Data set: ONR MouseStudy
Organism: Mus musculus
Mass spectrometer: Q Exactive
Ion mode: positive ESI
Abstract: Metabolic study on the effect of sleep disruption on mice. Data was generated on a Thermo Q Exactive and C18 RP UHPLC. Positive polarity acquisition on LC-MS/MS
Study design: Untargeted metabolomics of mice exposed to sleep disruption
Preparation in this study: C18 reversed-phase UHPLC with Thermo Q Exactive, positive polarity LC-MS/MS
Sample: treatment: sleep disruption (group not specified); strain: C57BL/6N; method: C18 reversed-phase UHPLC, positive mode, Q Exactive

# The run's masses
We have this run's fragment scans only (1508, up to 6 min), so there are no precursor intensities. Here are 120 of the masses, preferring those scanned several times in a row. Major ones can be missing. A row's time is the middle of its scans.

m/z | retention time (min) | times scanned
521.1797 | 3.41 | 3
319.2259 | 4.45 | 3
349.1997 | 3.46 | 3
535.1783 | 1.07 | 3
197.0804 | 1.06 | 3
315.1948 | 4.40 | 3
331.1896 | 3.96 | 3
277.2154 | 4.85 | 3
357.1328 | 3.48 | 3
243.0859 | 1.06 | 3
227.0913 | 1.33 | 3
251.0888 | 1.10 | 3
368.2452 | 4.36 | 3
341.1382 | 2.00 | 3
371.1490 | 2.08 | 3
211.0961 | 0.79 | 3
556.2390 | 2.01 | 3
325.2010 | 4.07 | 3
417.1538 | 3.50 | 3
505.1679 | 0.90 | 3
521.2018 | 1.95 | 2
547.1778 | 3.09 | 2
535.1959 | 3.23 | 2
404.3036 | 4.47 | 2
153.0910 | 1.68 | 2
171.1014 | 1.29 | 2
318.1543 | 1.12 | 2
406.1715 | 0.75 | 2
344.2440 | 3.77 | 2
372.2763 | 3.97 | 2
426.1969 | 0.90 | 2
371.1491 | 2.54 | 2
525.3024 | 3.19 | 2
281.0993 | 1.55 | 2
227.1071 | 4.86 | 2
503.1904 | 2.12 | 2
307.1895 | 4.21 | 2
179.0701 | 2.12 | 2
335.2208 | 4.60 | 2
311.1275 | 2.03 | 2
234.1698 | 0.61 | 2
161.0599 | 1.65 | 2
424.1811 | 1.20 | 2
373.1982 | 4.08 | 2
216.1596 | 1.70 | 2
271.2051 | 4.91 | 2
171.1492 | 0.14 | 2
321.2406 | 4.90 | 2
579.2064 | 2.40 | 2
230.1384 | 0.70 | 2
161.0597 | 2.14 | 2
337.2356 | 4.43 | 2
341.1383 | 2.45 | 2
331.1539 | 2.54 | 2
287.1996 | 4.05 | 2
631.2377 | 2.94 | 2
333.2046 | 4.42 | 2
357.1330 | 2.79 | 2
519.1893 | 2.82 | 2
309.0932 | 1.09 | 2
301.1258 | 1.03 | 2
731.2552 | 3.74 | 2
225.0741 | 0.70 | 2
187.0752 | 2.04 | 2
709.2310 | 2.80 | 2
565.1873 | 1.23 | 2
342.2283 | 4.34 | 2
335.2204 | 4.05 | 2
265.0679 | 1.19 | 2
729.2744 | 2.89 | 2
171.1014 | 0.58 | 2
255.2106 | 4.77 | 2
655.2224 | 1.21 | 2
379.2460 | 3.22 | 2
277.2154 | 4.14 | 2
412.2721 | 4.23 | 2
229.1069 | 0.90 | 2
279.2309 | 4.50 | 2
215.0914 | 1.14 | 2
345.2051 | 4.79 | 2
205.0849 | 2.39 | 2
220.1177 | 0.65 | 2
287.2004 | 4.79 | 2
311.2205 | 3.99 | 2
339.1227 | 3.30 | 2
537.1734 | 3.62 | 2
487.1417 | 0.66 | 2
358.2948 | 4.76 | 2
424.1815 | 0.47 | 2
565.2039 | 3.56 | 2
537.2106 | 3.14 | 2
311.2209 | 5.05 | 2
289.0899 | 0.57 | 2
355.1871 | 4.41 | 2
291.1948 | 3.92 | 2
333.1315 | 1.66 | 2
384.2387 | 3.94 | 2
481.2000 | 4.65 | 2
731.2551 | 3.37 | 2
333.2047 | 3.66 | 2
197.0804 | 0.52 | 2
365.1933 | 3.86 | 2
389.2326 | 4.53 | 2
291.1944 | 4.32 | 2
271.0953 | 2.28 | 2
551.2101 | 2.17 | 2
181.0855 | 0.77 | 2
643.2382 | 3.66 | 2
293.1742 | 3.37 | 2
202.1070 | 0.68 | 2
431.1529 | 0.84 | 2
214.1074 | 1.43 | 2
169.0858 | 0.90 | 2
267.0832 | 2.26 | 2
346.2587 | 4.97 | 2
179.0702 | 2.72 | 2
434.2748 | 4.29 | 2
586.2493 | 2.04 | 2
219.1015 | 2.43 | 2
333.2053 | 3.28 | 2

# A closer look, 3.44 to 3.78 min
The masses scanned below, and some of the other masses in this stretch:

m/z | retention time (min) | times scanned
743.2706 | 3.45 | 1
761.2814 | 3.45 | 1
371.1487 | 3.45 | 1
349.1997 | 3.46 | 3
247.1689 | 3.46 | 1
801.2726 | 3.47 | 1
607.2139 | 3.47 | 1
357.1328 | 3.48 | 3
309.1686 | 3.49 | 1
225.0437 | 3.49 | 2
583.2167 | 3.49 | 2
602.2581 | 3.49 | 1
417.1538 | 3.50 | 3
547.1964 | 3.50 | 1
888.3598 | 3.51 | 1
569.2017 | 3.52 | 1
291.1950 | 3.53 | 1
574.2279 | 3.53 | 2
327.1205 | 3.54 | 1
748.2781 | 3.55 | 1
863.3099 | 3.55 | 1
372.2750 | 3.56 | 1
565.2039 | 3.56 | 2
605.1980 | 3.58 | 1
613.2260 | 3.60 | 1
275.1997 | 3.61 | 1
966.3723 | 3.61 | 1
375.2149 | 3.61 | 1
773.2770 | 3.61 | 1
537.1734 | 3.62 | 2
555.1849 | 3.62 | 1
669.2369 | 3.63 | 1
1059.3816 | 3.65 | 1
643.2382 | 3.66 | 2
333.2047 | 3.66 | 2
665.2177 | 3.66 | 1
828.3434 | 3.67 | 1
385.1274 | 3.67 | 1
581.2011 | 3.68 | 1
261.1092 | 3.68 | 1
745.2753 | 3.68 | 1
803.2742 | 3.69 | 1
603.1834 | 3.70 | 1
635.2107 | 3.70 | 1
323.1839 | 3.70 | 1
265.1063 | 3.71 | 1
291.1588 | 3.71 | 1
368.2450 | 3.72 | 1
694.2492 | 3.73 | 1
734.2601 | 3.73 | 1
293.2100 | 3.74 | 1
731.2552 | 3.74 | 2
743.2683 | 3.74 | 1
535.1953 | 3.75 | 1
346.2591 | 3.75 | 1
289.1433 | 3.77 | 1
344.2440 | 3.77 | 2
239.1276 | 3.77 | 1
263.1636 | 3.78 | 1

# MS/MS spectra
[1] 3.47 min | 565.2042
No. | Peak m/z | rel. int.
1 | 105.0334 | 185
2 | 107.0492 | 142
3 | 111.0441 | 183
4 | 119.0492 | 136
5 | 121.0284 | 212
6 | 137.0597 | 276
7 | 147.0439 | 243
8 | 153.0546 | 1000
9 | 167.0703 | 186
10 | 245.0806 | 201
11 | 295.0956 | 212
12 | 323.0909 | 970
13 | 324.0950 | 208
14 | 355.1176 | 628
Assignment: Ion C31H33O10+, likely [M+H]+ of C31H32O10; structure open.
Peak assignments:
355.1176 C20H19O6+
323.0909 C19H15O5+
295.0956 C18H15O4+
245.0806 C14H13O4+
167.0703 C9H11O3+
153.0546 C8H9O3+
147.0439 C9H7O2+
121.0284 C7H5O2+
119.0492 C8H7O+
111.0441 C6H7O2+
107.0492 C7H7O+
105.0334 C7H5O+

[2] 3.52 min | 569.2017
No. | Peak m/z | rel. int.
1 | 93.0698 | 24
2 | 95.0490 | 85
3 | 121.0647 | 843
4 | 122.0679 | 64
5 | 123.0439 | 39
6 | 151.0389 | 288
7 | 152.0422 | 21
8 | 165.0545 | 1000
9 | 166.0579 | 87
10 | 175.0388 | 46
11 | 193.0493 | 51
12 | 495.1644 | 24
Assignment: Ion formula probably C30H33O11+.
Peak assignments:
193.0493 C10H9O4+
175.0388 C10H7O3+
165.0545 C9H9O3+
151.0389 C8H7O3+
95.0490 C6H7O+

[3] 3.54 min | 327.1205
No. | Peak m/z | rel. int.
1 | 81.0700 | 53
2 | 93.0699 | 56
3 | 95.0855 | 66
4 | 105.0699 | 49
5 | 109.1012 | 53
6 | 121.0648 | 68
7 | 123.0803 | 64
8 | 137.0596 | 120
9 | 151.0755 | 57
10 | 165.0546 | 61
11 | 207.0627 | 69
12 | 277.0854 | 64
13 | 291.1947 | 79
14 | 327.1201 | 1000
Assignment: Fragments with one fitting formula: 109.1012 C8H13+, 105.0699 C8H9+, 95.0855 C7H11+, 93.0699 C7H9+, 81.0700 C6H9+.

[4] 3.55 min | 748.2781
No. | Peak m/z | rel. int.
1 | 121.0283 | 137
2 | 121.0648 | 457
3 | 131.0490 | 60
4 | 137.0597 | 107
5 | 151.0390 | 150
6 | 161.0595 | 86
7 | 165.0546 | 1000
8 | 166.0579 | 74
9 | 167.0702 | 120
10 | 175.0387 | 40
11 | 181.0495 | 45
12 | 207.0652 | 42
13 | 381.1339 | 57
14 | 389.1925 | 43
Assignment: Ion formula probably C36H46NO16+.
Peak assignments:
381.1339 C22H21O6+
207.0652 C11H11O4+
181.0495 C9H9O4+
167.0702 C9H11O3+
165.0546 C9H9O3+
161.0595 C10H9O2+
151.0390 C8H7O3+
131.0490 C9H7O+
121.0283 C7H5O2+

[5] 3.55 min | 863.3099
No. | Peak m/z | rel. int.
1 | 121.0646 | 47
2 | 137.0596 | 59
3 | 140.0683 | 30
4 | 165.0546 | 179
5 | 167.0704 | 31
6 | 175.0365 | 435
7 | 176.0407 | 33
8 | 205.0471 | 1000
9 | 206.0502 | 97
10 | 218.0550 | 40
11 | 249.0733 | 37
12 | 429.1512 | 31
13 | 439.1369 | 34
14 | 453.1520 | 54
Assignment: Ion formula probably C43H52NaO17+.
Peak assignments:
205.0471 C9H10NaO4+
175.0365 C8H8NaO3+
165.0546 C9H9O3+

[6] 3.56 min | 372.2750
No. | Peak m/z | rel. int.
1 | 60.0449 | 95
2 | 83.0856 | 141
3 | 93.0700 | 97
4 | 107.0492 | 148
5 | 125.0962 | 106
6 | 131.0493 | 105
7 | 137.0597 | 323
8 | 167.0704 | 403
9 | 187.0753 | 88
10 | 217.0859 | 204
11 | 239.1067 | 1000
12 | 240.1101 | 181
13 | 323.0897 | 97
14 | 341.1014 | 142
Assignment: Ion formula probably C20H38NO5+. This scan alone may not settle the call.

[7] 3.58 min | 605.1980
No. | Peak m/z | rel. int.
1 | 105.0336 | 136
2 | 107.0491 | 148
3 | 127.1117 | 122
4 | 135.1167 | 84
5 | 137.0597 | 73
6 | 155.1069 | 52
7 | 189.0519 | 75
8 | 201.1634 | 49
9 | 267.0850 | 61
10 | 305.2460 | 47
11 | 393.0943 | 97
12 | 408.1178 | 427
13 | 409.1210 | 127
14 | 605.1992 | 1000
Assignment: Ion formula probably C31H34NaO11+.
Peak assignments:
605.1992 C31H34NaO11+ (precursor)
201.1634 C15H21+
189.0519 C9H10NaO3+
155.1069 C9H15O2+
135.1167 C10H15+
127.1117 C8H15O+
107.0491 C7H7O+
105.0336 C7H5O+
Structure candidates for C31H34O11 [M+Na]+, most likely first:
buddlenol A, COc1cc(C(O)C(CO)Oc2c(OC)cc(C3Oc4c(OC)cc(C=CC=O)cc4C3CO)cc2OC)ccc1O, p=0.34
other, p=0.66

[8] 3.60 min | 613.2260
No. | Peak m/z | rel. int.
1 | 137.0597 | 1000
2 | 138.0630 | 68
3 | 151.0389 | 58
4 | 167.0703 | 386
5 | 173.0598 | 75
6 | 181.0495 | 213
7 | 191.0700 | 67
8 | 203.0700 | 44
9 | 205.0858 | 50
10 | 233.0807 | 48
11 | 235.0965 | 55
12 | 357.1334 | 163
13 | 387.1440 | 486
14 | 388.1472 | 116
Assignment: Ion C32H37O12+, likely [M+H]+ of C32H36O12; structure open. Class: Furanoid lignans.
Peak assignments:
387.1440 C21H23O7+
357.1334 C20H21O6+
235.0965 C13H15O4+
233.0807 C13H13O4+
205.0858 C12H13O3+
203.0700 C12H11O3+
191.0700 C11H11O3+
181.0495 C9H9O4+
173.0598 C11H9O2+
167.0703 C9H11O3+
151.0389 C8H7O3+

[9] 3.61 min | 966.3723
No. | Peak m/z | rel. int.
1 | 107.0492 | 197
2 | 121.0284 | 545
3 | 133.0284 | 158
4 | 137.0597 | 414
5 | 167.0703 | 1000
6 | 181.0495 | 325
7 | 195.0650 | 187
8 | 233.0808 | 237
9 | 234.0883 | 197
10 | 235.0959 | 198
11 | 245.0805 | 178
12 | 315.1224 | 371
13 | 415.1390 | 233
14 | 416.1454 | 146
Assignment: Ion formula probably C49H60NO19+.
Peak assignments:
416.1454 C32H18N+
415.1390 C22H23O8+
315.1224 C18H19O5+
245.0805 C14H13O4+
235.0959 C13H15O4+
234.0883 C13H14O4+•
233.0808 C13H13O4+
195.0650 C10H11O4+
181.0495 C9H9O4+
167.0703 C9H11O3+
133.0284 C8H5O2+
121.0284 C7H5O2+
107.0492 C7H7O+

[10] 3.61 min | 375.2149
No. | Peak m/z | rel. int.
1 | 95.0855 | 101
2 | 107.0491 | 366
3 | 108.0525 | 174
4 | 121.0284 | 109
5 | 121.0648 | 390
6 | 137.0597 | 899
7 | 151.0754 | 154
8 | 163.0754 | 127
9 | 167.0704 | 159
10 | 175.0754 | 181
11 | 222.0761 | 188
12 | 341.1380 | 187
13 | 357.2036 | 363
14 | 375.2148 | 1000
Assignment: Ion formula probably C22H31O5+. This scan alone may not settle the call.
Peak assignments:
375.2148 C22H31O5+ (precursor)
175.0754 C11H11O2+
167.0704 C9H11O3+
163.0754 C10H11O2+
151.0754 C9H11O2+
121.0284 C7H5O2+
107.0491 C7H7O+
95.0855 C7H11+

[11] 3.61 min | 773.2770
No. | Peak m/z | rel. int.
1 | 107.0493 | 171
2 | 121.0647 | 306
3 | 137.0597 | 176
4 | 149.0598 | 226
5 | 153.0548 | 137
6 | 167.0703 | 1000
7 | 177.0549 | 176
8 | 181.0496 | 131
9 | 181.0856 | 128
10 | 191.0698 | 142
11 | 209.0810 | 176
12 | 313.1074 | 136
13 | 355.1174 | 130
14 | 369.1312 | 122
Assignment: Ion formula probably C42H45O14+.
Peak assignments:
369.1312 C21H21O6+
355.1174 C20H19O6+
313.1074 C18H17O5+
209.0810 C11H13O4+
191.0698 C11H11O3+
181.0856 C10H13O3+
181.0496 C9H9O4+
177.0549 C10H9O3+
167.0703 C9H11O3+
153.0548 C8H9O3+
149.0598 C9H9O2+
107.0493 C7H7O+

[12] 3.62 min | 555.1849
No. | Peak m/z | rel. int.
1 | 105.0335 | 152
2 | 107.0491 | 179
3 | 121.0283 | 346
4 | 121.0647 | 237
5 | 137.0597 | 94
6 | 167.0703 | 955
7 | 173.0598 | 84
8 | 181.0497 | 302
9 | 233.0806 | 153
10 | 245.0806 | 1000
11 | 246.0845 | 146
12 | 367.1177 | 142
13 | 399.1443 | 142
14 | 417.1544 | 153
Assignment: Ion C29H31O11+, likely [M+H]+ of C29H30O11; structure open.
Peak assignments:
417.1544 C22H25O8+ (loss of C7H6O3)
399.1443 C22H23O7+ (loss of C7H8O4)
367.1177 C21H19O6+ (loss of C8H12O5)
245.0806 C14H13O4+
233.0806 C13H13O4+
181.0497 C9H9O4+
173.0598 C11H9O2+
167.0703 C9H11O3+
121.0283 C7H5O2+
107.0491 C7H7O+
105.0335 C7H5O+

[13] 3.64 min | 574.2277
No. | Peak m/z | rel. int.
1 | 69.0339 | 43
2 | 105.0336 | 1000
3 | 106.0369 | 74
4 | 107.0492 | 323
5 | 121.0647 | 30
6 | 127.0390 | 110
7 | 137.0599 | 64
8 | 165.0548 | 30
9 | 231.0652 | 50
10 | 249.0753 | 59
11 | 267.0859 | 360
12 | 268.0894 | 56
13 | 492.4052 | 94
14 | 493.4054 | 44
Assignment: Ion C29H36NO11+, likely [M+NH4]+ of C29H32O11; structure open.
Peak assignments:
267.0859 C13H15O6+
249.0753 C13H13O5+
231.0652 C13H11O4+
127.0390 C6H7O3+
107.0492 C7H7O+
105.0336 C7H5O+
69.0339 C4H5O+

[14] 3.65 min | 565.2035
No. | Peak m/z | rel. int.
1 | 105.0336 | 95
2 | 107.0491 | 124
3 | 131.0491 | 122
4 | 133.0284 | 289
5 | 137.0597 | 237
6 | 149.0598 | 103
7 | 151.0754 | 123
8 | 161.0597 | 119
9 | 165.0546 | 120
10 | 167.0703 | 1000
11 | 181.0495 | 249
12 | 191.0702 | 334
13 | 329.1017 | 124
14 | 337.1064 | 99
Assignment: The ion is C31H33O10+.
Peak assignments:
337.1064 C20H17O5+
329.1017 C18H17O6+
191.0702 C11H11O3+
181.0495 C9H9O4+
167.0703 C9H11O3+
165.0546 C9H9O3+
161.0597 C10H9O2+
151.0754 C9H11O2+
149.0598 C9H9O2+
133.0284 C8H5O2+
131.0491 C9H7O+
107.0491 C7H7O+
105.0336 C7H5O+

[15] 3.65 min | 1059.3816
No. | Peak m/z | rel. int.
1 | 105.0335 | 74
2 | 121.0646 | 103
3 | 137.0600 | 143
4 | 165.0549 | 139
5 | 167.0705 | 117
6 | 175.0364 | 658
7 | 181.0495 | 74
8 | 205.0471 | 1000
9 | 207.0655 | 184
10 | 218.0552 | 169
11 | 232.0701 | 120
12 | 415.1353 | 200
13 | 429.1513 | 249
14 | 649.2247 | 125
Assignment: Ion formula probably C53H64NaO21+.
Peak assignments:
429.1513 C21H26NaO8+
232.0701 C11H13NaO4+•
218.0552 C10H11NaO4+•
207.0655 C11H11O4+
205.0471 C9H10NaO4+
181.0495 C9H9O4+
175.0364 C8H8NaO3+
167.0705 C9H11O3+
165.0549 C9H9O3+
105.0335 C7H5O+

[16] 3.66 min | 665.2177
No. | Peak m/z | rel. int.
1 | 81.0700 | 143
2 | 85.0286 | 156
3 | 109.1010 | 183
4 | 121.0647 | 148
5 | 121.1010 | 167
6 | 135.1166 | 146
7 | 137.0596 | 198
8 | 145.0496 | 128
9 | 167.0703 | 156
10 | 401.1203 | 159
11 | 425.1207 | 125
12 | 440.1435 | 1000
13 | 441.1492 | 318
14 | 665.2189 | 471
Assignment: Ion C33H38NaO13+, likely [M+Na]+ of C33H38O13; structure open. Class: Furanoid lignans.
Peak assignments:
665.2189 C33H38NaO13+ (precursor)
440.1435 C22H25NaO8+•
401.1203 C19H22NaO8+
167.0703 C9H11O3+
145.0496 C6H9O4+
135.1166 C10H15+
121.1010 C9H13+
109.1010 C8H13+
85.0286 C4H5O2+
81.0700 C6H9+

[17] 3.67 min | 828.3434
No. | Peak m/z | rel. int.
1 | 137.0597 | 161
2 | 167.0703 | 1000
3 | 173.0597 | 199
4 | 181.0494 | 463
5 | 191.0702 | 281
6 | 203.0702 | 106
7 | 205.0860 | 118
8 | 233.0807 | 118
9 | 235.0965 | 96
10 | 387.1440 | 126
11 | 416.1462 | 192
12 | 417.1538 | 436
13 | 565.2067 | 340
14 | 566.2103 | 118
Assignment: Ion C42H54NO16+, likely [M+NH4]+ of C42H50O16; structure open.
Peak assignments:
565.2067 C31H33O10+
417.1538 C22H25O8+
416.1462 C22H24O8+•
387.1440 C21H23O7+
235.0965 C13H15O4+
233.0807 C13H13O4+
205.0860 C12H13O3+
203.0702 C12H11O3+
191.0702 C11H11O3+
181.0494 C9H9O4+
173.0597 C11H9O2+
167.0703 C9H11O3+
Structure candidates for C42H50O16 [M+NH4]+, most likely first:
COc1cc(C(O)C(CO)Oc2ccc(C(O)C(CO)Oc3c(OC)cc(C4OCC5C(c6cc(OC)c(O)c(OC)c6)OCC45)cc3OC)cc2OC)ccc1O, p=0.20
COc1cc(C(O)C(CO)Oc2c(OC)cc(C3OCC4C(c5cc(OC)c(OC(CO)C(O)c6ccc(O)c(OC)c6)c(OC)c5)OCC34)cc2OC)ccc1O, p=0.07
Phyllostadimer A, COc1cc(C(O)C2COC(c3cc(OC)c(O)c(OC)c3)C(C3COC(C(O)c4ccc(O)c(OC)c4)COC3c3cc(OC)c(O)c(OC)c3)CO2)ccc1O, p=0.03
other, p=0.70

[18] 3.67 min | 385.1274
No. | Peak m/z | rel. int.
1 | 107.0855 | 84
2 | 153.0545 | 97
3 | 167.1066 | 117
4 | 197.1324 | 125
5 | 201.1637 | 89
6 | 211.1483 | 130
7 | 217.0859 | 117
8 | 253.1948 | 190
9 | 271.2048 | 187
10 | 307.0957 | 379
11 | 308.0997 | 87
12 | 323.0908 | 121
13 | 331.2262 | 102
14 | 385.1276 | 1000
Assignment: The ion is C21H21O7+. This scan alone may not settle the call.
Peak assignments:
385.1276 C21H21O7+ (precursor)
323.0908 C19H15O5+ (loss of C2H6O2)
307.0957 C19H15O4+ (loss of C2H6O3)
217.0859 C13H13O3+ (loss of C8H8O4)
197.1324 C15H17+ (loss of C6H4O7)
167.1066 C10H15O2+
153.0545 C8H9O3+
107.0855 C8H11+

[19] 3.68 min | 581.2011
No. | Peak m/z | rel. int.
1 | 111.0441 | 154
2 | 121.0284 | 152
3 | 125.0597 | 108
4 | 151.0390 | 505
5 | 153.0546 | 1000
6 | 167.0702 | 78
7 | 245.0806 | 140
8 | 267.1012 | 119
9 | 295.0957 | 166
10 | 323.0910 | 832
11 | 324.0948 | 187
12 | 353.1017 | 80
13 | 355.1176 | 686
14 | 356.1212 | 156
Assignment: Ion formula probably C31H33O11+.
Peak assignments:
355.1176 C20H19O6+
353.1017 C20H17O6+
323.0910 C19H15O5+
295.0957 C18H15O4+
267.1012 C17H15O3+
245.0806 C14H13O4+
167.0702 C9H11O3+
153.0546 C8H9O3+
151.0390 C8H7O3+
125.0597 C7H9O2+
121.0284 C7H5O2+
111.0441 C6H7O2+

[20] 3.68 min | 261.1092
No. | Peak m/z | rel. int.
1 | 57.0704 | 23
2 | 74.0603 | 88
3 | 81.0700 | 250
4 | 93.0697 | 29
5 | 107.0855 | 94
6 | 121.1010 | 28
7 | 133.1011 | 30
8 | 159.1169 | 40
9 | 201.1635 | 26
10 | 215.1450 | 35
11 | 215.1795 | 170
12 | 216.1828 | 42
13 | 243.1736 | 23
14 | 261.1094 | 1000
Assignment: Ion formula probably C13H18NaO4+.
Peak assignments:
261.1094 C13H18NaO4+ (precursor)
159.1169 C12H15+ (loss of CH3NaO4)
133.1011 C10H13+ (loss of C3H5NaO4)
121.1010 C9H13+ (loss of C4H5NaO4)
107.0855 C8H11+ (loss of C5H7NaO4)
93.0697 C7H9+ (loss of C6H9NaO4)
81.0700 C6H9+ (loss of C7H9NaO4)
57.0704 C4H9+

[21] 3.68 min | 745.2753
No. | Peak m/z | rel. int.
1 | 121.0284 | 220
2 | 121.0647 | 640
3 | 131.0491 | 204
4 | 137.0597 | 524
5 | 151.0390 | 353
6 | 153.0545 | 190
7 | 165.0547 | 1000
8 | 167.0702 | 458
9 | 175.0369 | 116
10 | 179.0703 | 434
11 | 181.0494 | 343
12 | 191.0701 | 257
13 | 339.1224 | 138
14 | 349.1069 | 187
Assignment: The ion is C37H45O16+.
Peak assignments:
349.1069 C21H17O5+
339.1224 C20H19O5+
191.0701 C11H11O3+
181.0494 C9H9O4+
179.0703 C10H11O3+
167.0702 C9H11O3+
165.0547 C9H9O3+
153.0545 C8H9O3+
151.0390 C8H7O3+
131.0491 C9H7O+
121.0284 C7H5O2+

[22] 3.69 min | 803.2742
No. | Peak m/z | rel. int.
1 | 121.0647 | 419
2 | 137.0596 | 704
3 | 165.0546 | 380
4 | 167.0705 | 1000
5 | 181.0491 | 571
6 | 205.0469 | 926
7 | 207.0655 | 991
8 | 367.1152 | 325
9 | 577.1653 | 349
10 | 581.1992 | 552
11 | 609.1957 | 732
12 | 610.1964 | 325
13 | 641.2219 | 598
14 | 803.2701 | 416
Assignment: Precursor loses C6H10O5 to 641.2219.

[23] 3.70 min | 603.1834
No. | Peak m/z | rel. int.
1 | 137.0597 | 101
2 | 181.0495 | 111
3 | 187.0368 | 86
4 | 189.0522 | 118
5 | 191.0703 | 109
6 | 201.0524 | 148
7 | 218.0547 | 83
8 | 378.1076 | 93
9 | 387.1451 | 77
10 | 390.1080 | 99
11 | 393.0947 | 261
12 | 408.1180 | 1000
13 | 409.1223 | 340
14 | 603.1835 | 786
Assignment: Ion C31H32NaO11+, likely [M+Na]+ of C31H32O11; structure open. Class: 2-arylbenzofuran flavonoids.
Peak assignments:
603.1835 C31H32NaO11+ (precursor)
387.1451 C21H23O7+
201.0524 C10H10NaO3+
191.0703 C11H11O3+
189.0522 C9H10NaO3+
187.0368 C9H8NaO3+
181.0495 C9H9O4+
Structure candidates for C31H32O11 [M+Na]+, most likely first:
COc1cc(C(=O)C(CO)Oc2c(OC)cc(C3Oc4c(OC)cc(C=CC=O)cc4C3CO)cc2OC)ccc1O (in silico), p=0.16
other, p=0.84

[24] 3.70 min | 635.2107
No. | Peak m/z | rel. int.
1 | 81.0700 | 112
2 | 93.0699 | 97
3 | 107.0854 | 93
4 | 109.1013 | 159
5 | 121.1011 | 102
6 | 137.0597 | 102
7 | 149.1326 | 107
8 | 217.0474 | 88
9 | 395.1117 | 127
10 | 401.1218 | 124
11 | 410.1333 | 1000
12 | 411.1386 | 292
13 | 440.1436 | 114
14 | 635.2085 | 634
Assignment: Ion C32H36NaO12+, likely [M+Na]+ of C32H36O12; structure open. Class: Furanoid lignans.
Peak assignments:
635.2085 C32H36NaO12+ (precursor)
440.1436 C22H25NaO8+•
217.0474 C10H10NaO4+
149.1326 C11H17+
121.1011 C9H13+
109.1013 C8H13+
107.0854 C8H11+
93.0699 C7H9+
81.0700 C6H9+

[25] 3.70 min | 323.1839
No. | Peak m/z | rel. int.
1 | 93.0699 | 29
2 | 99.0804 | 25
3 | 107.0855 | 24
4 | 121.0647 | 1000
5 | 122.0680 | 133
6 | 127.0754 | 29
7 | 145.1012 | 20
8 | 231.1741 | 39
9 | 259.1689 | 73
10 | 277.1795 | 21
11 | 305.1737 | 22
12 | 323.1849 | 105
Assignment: Ion formula probably C18H27O5+.
Peak assignments:
323.1849 C18H27O5+ (precursor)
259.1689 C17H23O2+ (loss of CH2O2 + H2O)

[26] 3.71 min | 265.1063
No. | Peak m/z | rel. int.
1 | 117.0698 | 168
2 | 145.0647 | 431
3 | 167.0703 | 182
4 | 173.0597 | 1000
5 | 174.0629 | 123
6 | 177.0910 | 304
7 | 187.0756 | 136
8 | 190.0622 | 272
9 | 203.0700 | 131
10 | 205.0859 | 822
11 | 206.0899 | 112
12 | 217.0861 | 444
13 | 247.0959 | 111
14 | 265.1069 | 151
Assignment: The ion is C14H17O5+.
Peak assignments:
265.1069 C14H17O5+ (precursor)
247.0959 C14H15O4+ (loss of H2O)
217.0861 C13H13O3+ (loss of CH4O2)
205.0859 C12H13O3+ (loss of C2H4O2)
203.0700 C12H11O3+ (loss of C2H6O2)
190.0622 C11H10O3+•
187.0756 C12H11O2+ (loss of C2H6O3)
177.0910 C11H13O2+ (loss of C3H4O3)
173.0597 C11H9O2+ (loss of C3H8O3)
167.0703 C9H11O3+ (loss of C5H6O2)
145.0647 C10H9O+ (loss of C4H8O4)
117.0698 C9H9+ (loss of C5H8O5)

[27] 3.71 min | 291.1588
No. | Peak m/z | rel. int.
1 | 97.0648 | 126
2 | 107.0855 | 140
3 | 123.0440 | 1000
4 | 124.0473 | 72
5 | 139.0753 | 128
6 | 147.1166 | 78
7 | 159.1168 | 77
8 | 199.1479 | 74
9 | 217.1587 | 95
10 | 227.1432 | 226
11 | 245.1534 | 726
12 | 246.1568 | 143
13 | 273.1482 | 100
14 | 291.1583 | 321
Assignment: Ion C17H23O4+, likely [M+H]+ of C17H22O4; structure open.
Peak assignments:
291.1583 C17H23O4+ (precursor)
273.1482 C17H21O3+ (loss of H2O)
245.1534 C16H21O2+ (loss of CH2O2)
227.1432 C16H19O+ (loss of CH2O2 + H2O)
217.1587 C15H21O+ (loss of C2H2O3)
199.1479 C15H19+ (loss of C2H4O4)
159.1168 C12H15+ (loss of C5H8O4)
147.1166 C11H15+ (loss of C6H8O4)
139.0753 C8H11O2+ (loss of C9H12O2)
123.0440 C7H7O2+ (loss of C10H16O2)
107.0855 C8H11+ (loss of C9H12O4)
97.0648 C6H9O+ (loss of C11H14O3)
Structure candidates for C17H22O4 [M+H]+, most likely first:
CC1(C(=O)O)CCCC2(C)C3CCC(=O)C=C3C(=O)CC12, p=0.11
other, p=0.89

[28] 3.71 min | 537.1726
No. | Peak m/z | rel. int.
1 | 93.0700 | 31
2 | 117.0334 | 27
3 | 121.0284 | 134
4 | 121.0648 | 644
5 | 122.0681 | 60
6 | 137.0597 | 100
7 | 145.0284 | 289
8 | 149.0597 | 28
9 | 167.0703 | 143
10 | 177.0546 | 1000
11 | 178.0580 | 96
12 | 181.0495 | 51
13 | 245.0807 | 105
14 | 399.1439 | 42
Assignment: Ion C29H29O10+, likely [M+H]+ of C29H28O10; structure open. This scan alone may not settle the call.
Peak assignments:
399.1439 C22H23O7+ (loss of C7H6O3)
245.0807 C14H13O4+
181.0495 C9H9O4+
177.0546 C10H9O3+
167.0703 C9H11O3+
145.0284 C9H5O2+
121.0284 C7H5O2+

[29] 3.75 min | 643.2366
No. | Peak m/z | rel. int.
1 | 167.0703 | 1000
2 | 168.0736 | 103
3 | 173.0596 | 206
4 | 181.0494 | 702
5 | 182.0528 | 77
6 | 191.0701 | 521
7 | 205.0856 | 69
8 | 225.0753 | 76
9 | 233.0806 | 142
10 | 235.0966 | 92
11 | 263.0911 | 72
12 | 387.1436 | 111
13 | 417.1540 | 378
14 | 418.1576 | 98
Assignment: Comes out with scan 16, and together they fit one molecule, C33H38O13, as [M+Na]+ there and [M+H]+ here. So this ion is probably C33H39O13+.
Peak assignments:
417.1540 C22H25O8+
387.1436 C21H23O7+
263.0911 C14H15O5+
235.0966 C13H15O4+
233.0806 C13H13O4+
225.0753 C11H13O5+
205.0856 C12H13O3+
191.0701 C11H11O3+
181.0494 C9H9O4+
173.0596 C11H9O2+
167.0703 C9H11O3+

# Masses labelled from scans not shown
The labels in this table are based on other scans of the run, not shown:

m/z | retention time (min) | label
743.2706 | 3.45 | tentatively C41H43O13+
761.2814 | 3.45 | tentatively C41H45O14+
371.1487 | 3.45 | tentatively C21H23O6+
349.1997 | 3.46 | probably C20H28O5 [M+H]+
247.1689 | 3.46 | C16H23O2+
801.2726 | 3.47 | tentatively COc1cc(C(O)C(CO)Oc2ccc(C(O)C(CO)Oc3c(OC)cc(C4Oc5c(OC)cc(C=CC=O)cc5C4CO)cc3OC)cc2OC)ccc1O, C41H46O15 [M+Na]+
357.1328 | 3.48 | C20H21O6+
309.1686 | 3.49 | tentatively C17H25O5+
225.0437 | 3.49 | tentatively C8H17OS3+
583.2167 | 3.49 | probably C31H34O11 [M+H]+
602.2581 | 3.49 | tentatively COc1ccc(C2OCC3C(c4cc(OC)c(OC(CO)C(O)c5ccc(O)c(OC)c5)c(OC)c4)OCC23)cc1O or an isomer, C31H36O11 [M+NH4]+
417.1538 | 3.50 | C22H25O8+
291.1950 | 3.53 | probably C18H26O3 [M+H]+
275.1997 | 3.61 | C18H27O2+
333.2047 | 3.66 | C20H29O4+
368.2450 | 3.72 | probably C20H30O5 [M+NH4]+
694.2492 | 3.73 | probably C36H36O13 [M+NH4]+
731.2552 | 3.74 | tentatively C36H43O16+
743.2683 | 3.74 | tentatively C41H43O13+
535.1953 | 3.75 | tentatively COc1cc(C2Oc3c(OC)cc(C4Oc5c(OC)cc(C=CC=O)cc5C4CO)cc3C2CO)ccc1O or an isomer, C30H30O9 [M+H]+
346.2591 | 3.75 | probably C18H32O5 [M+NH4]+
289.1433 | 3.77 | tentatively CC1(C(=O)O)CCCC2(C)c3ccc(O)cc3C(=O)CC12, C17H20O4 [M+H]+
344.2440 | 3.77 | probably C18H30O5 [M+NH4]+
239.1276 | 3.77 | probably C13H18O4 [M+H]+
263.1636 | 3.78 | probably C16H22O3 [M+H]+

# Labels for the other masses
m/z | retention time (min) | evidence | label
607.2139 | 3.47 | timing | probably [M+Na]+ of the molecule that gives 602.2581 (C31H36O11)
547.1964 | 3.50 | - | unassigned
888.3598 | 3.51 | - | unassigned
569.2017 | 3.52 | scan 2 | tentatively C30H33O11+
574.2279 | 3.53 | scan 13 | probably C29H32O11 [M+NH4]+
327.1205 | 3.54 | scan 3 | unassigned
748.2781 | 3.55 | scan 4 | tentatively C36H46NO16+
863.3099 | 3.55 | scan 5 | tentatively C43H52NaO17+
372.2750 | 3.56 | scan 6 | tentatively C20H38NO5+
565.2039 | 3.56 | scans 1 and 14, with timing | probably [M+H-H2O]+ of the molecule that gives 583.2167 (C31H34O11)
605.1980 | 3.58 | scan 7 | tentatively C31H34NaO11+
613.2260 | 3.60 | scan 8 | probably C32H36O12 [M+H]+
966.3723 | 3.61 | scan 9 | tentatively C49H60NO19+
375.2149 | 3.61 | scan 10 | tentatively C22H31O5+
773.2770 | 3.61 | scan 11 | tentatively C42H45O14+
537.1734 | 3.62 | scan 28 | probably C29H28O10 [M+H]+
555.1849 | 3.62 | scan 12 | probably C29H30O11 [M+H]+
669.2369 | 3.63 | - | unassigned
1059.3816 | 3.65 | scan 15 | tentatively C53H64NaO21+
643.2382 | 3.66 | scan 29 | probably C33H38O13 [M+H]+
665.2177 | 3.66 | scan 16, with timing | probably [M+Na]+ of the molecule that gives 643.2382 (C33H38O13)
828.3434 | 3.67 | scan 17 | probably C42H50O16 [M+NH4]+
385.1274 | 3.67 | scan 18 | probably C21H21O7+
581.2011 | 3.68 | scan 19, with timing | probably [M+H]+ of the molecule that gives 603.1834 (C31H32O11)
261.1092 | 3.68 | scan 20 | tentatively C13H18NaO4+
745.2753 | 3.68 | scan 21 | C37H45O16+
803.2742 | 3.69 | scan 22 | unassigned
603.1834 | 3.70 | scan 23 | probably C31H32O11 [M+Na]+
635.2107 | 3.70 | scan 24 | probably C32H36O12 [M+Na]+
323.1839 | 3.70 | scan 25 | tentatively C18H27O5+
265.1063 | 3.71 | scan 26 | C14H17O5+
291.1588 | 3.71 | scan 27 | probably C17H22O4 [M+H]+
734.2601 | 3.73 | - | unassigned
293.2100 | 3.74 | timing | probably [M+H-2H2O]+ of the molecule that gives 346.2591 (C18H32O5)

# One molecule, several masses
- At 3.49 min, 2 masses probably come from one molecule, C31H34O11: 583.2167 [M+H]+ and 565.2039 [M+H-H2O]+.
- At 3.49 min, 2 masses probably come from one molecule, tentatively COc1ccc(C2OCC3C(c4cc(OC)c(OC(CO)C(O)c5ccc(O)c(OC)c5)c(OC)c4)OCC23)cc1O or an isomer (C31H36O11): 602.2581 [M+NH4]+ and 607.2139 [M+Na]+.
- At 3.66 min, 2 masses probably come from one molecule, C33H38O13: 643.2382 [M+H]+ and 665.2177 [M+Na]+.
- At 3.70 min, 2 masses probably come from one molecule, C31H32O11: 603.1834 [M+Na]+ and 581.2011 [M+H]+.
- At 3.75 min, 2 masses probably come from one molecule, C18H32O5: 346.2591 [M+NH4]+ and 293.2100 [M+H-2H2O]+.